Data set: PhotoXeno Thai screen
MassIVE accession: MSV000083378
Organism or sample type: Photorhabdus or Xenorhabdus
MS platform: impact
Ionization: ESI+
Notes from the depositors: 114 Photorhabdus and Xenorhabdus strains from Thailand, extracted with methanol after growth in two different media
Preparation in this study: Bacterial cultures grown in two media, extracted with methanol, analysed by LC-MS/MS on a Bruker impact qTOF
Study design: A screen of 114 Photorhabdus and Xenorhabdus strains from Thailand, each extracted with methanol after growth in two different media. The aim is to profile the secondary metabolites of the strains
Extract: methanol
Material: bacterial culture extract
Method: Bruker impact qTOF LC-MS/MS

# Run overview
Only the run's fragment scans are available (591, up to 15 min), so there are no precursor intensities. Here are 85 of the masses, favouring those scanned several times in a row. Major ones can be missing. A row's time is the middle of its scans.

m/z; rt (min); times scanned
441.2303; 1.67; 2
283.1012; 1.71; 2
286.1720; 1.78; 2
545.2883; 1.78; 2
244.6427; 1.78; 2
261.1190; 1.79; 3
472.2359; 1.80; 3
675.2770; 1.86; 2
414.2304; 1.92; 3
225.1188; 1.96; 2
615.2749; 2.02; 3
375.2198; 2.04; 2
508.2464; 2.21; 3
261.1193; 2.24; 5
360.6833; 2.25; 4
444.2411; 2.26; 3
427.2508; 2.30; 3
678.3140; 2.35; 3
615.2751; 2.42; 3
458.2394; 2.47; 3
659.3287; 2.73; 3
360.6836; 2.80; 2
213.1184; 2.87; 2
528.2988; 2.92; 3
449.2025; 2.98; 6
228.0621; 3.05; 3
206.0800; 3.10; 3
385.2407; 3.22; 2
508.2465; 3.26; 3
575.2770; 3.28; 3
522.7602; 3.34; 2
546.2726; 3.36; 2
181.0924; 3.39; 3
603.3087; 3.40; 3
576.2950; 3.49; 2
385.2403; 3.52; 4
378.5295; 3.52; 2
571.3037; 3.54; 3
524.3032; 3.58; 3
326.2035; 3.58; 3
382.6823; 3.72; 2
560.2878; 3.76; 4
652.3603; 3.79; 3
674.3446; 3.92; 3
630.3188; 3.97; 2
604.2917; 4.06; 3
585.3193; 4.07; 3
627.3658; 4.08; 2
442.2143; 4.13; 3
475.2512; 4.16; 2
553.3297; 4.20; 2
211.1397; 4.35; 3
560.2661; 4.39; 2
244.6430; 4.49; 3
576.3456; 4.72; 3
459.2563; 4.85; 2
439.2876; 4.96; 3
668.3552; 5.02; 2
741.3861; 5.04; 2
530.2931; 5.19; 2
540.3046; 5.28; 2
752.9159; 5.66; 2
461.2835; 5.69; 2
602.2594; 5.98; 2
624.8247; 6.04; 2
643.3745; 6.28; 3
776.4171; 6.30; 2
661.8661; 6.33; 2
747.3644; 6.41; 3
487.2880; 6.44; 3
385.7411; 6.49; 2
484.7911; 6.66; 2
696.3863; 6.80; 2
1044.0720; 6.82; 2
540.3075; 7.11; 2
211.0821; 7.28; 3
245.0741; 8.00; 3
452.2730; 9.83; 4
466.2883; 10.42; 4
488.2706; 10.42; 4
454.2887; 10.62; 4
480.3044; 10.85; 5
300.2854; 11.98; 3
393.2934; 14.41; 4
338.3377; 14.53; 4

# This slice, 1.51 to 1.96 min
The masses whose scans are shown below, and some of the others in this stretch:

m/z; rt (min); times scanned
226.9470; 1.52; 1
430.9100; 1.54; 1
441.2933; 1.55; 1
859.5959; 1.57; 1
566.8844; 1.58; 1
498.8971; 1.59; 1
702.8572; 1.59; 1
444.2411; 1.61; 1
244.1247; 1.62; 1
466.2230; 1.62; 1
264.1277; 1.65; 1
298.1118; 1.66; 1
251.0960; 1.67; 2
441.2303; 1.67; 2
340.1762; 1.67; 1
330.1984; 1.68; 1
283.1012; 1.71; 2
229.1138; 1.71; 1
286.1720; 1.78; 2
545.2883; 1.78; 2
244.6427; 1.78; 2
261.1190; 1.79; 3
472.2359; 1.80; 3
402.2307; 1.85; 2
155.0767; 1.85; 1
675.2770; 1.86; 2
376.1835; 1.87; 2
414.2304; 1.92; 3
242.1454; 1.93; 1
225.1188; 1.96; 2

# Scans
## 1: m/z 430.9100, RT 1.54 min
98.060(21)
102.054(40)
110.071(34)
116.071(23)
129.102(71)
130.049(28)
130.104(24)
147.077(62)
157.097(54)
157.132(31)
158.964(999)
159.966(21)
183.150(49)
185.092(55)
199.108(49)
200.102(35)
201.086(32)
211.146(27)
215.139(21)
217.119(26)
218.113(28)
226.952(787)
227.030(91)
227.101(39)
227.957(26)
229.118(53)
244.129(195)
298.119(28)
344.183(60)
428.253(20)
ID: Reads as salt cluster ion. This scan alone may not settle the call. Estimated probability 0.73.

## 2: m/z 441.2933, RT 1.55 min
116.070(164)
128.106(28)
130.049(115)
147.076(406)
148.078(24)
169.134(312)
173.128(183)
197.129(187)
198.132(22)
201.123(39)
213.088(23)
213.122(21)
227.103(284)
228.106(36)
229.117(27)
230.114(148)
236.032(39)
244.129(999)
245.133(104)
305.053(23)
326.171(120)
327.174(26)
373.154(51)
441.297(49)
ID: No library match. Formula candidates: C23H41N2O6+ 0.24. Fragments with one fitting formula: 116.070 C5H10NO2+.

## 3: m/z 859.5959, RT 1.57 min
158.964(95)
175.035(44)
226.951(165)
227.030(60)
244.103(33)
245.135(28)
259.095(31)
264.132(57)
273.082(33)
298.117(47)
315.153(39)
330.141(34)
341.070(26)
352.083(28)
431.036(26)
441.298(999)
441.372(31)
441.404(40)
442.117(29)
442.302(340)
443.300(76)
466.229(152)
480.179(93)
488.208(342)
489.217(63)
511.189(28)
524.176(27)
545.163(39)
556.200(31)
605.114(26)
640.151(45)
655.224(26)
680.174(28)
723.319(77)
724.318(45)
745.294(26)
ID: Tentative composition C52H84NaO8+. This scan alone may not settle the call. Estimated probability 0.90.
Chance of each structure for C26H42O4 [2M+Na]+:
  0.29 Diisononyl phthalate, CC(C)CCCCCCOC(=O)c1ccccc1C(=O)OCCCCCCC(C)C
  0.05 Dinonyl phthalate, CCCCCCCCCOC(=O)c1ccccc1C(=O)OCCCCCCCCC
  0.04 bis(2-ethylheptyl) benzene-1,2-dicarboxylate, CCCCCC(CC)COC(=O)c1ccccc1C(=O)OCC(CC)CCCCC
  0.04 bis(2,6-dimethylheptyl) benzene-1,2-dicarboxylate, CC(C)CCCC(C)COC(=O)c1ccccc1C(=O)OCC(C)CCCC(C)C
  0.03 Di(2,6-dimethyl-4-heptyl) phthalate, CC(C)CC(CC(C)C)OC(=O)c1ccccc1C(=O)OC(CC(C)C)CC(C)C
  0.55 not listed

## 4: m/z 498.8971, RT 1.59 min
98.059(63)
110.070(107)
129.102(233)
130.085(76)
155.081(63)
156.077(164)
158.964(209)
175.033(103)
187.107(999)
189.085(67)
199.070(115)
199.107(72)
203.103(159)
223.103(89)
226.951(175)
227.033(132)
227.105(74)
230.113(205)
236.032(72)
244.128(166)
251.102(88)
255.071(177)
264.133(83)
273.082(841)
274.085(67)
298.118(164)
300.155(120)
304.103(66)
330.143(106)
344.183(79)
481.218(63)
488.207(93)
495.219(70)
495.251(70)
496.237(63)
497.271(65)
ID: Reads as salt cluster ion. This scan alone may not settle the call. Estimated probability 0.62.

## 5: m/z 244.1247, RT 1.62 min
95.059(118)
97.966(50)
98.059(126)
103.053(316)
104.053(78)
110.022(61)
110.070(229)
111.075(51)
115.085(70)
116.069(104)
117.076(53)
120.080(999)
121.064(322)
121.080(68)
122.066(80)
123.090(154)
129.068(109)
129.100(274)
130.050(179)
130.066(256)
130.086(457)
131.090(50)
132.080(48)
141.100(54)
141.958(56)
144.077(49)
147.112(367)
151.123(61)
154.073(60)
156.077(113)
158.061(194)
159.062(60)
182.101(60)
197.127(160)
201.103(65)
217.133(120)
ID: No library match. No formula scored well. Fragments with one fitting formula: 151.123 C9H15N2+, 116.069 C5H10NO2+, 115.085 C5H11N2O+.

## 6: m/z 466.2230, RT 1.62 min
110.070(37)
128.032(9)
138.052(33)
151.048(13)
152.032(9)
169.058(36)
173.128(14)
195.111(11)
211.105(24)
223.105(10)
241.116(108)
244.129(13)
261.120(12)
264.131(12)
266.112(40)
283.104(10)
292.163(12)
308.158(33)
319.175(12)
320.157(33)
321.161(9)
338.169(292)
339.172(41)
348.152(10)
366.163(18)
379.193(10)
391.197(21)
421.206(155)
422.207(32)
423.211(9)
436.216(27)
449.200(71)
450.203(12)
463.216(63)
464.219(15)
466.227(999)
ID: C19H33N5NaO7+; most likely C19H33N5O7 as [M+Na]+. No structure assigned. Estimated probability 0.96.

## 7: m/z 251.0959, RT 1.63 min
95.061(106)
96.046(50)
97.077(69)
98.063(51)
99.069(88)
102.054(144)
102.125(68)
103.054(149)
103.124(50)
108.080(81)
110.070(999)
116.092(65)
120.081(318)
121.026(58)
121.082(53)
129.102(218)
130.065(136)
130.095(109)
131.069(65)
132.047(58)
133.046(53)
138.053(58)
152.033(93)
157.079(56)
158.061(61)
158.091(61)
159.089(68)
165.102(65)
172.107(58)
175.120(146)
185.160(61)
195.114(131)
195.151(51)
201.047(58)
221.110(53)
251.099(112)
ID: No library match. No formula scored well. Fragments with one fitting formula: 97.077 C5H9N2+, 95.061 C5H7N2+.

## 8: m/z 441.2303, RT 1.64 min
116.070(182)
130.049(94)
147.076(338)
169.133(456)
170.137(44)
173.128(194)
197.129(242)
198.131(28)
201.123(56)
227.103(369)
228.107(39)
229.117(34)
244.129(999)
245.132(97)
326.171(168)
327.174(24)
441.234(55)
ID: C20H33N4O7+; most likely C20H32N4O7 as [M+H]+. No structure assigned. This scan alone may not settle the call. Estimated probability 0.77.

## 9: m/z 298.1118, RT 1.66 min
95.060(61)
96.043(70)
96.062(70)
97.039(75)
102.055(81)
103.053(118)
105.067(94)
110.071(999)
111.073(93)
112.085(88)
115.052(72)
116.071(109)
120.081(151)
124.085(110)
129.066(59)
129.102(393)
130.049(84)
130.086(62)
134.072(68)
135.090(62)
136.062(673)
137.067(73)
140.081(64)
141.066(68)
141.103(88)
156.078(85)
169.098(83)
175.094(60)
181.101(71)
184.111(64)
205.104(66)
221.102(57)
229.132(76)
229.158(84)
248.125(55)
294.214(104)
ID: The ion is C11H16N5O5+. Estimated probability 0.97. Class: Purine nucleosides. This scan alone may not settle the call.

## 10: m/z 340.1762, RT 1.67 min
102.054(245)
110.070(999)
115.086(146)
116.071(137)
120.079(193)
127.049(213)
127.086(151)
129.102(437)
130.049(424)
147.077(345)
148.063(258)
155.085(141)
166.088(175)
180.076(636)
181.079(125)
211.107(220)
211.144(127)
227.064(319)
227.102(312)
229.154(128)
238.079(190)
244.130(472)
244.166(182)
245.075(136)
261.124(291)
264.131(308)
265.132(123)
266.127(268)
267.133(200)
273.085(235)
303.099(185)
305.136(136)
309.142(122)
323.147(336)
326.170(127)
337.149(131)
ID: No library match. No formula scored well. Precursor loses NH3 to 323.147. Fragments with one fitting formula: 116.071 C5H10NO2+, 115.086 C5H11N2O+, 102.054 C4H8NO2+.

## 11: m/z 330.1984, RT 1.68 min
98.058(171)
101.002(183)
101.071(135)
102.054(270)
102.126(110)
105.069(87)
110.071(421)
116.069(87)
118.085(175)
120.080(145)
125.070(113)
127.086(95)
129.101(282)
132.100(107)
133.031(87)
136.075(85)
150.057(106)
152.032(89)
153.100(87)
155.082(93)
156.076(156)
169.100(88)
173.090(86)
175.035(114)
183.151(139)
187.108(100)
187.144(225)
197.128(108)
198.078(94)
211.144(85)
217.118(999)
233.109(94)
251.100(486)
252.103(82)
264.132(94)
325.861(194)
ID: C15H28N3O5+; most likely C15H27N3O5 as [M+H]+. No structure assigned. This scan alone may not settle the call. Estimated probability 0.80.

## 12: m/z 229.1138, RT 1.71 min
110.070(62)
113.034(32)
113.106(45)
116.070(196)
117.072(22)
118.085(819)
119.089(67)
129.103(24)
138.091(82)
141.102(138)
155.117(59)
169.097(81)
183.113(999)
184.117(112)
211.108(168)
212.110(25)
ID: C10H17N2O4+; most likely C10H16N2O4 as [M+H]+. No structure assigned. Estimated probability 0.90. Class: Carboxylic acids and derivatives.
Chance of each structure for C10H16N2O4 [M+H]+:
  0.30 Pyroglutamylvaline, CC(C)C(NC(=O)C1CCC(=O)N1)C(=O)O
  0.11 3-(3,6-dioxo-5-propan-2-ylpiperazin-2-yl)propanoic acid, CC(C)C1NC(=O)C(CCC(=O)O)NC1=O
  0.59 not listed

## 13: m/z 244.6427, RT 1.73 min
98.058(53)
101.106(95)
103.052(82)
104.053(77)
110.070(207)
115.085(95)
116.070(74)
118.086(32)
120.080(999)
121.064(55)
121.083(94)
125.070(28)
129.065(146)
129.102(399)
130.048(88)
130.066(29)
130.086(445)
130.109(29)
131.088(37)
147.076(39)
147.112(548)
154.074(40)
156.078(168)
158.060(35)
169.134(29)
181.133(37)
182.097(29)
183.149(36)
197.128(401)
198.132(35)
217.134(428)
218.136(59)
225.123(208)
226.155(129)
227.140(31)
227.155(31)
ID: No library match. No formula scored well.

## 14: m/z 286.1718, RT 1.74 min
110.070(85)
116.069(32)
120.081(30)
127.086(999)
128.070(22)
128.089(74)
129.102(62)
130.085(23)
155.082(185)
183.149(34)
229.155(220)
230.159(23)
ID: C13H24N3O4+; most likely C13H23N3O4 as [M+H]+. No structure assigned. Estimated probability 0.94. Class: Polypeptides.
Chance of each structure for C13H23N3O4 [M+H]+:
  0.20 Gly-Pro-Ile, CCC(C)C(NC(=O)C1CCCN1C(=O)CN)C(=O)O
  0.17 Gly-Pro-Leu, CC(C)CC(NC(=O)C1CCCN1C(=O)CN)C(=O)O
  0.63 not listed

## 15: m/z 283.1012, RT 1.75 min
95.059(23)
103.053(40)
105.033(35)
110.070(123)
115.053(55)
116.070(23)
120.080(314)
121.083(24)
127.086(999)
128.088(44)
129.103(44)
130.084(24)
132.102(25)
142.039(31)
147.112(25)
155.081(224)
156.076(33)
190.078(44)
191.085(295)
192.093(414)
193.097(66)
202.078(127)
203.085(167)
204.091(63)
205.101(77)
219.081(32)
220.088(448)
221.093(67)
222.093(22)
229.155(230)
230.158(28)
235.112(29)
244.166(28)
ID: The ion is C14H16N2NaO3+. This ion alone may not settle the call.

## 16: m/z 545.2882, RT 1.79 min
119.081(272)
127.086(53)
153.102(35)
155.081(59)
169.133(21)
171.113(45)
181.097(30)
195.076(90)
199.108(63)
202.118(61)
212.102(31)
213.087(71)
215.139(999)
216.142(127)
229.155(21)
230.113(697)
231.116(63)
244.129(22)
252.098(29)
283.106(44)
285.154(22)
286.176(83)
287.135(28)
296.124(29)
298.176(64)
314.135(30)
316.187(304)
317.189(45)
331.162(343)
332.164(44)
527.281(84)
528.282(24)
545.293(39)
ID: Peaks explained: 331.162 C13H23N4O6+, 215.139 C10H19N2O3+, 119.081 C4H11N2O2+. C23H41N6O9+; most likely C23H40N6O9 as [M+H]+. No structure assigned. Estimated probability 0.99. Class: Carboxylic acids and derivatives.
Chance of each structure for C23H40N6O9 [M+H]+:
  0.22 CC(C)C(NC(=O)C1CCCN1C(=O)C(NC(=O)C(CCC(N)=O)NC(=O)C(N)C(C)O)C(C)O)C(=O)O (in silico)
  0.78 not listed

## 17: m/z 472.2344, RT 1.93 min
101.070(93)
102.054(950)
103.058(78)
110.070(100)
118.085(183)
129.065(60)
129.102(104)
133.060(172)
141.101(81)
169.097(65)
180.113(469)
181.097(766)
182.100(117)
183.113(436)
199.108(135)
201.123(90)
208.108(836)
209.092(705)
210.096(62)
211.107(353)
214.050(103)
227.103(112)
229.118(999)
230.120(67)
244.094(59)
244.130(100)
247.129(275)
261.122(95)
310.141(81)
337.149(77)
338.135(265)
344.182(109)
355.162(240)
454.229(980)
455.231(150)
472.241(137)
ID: C20H34N5O8+; most likely C20H33N5O8 as [M+H]+. No structure assigned. Estimated probability 0.70.
Chance of each structure for C20H33N5O8 [M+H]+:
  0.13 CC(C)C(NC(=O)C(CCC(=O)O)NC(=O)C1CCCN1C(=O)C(N)CCC(N)=O)C(=O)O (in silico)
  0.03 CC(C)C(NC(=O)C(CCC(=O)O)NC(=O)C(CCC(N)=O)NC(=O)C1CCCN1)C(=O)O (in silico)
  0.84 not listed

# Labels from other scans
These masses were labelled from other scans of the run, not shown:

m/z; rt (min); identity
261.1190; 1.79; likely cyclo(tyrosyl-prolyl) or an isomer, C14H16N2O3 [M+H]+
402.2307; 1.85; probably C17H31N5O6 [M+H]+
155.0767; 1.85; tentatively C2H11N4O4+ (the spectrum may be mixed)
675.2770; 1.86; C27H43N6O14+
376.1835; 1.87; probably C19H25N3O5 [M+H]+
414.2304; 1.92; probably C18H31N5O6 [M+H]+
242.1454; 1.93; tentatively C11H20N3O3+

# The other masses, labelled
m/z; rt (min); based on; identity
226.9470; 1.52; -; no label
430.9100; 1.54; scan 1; probably a salt cluster ion
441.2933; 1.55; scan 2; no label
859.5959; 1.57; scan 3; tentatively C52H84NaO8+
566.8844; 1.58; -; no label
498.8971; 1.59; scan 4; probably a salt cluster ion
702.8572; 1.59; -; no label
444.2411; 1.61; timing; probably [M+H]+ of the molecule that gives 466.2230 (C19H33N5O7)
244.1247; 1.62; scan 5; no label
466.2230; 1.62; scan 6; probably C19H33N5O7 [M+Na]+
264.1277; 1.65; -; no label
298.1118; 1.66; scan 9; probably C11H16N5O5+
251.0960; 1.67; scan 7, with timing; probably [M+Na]+ of the molecule that gives 229.1138 (C10H16N2O4)
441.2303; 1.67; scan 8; probably C20H32N4O7 [M+H]+
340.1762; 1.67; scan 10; no label
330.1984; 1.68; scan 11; probably C15H27N3O5 [M+H]+
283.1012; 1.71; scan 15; probably C14H16N2NaO3+
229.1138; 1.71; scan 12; probably C10H16N2O4 [M+H]+
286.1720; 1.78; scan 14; probably C13H23N3O4 [M+H]+
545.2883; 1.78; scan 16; probably C23H40N6O9 [M+H]+
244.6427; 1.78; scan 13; no label
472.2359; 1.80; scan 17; probably C20H33N5O8 [M+H]+
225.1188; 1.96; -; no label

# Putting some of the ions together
- At 1.62 min, 2 masses probably come from one molecule, C19H33N5O7: 466.2230 [M+Na]+ and 444.2411 [M+H]+.
- At 1.71 min, 2 masses probably come from one molecule, C10H16N2O4: 229.1138 [M+H]+ and 251.0960 [M+Na]+.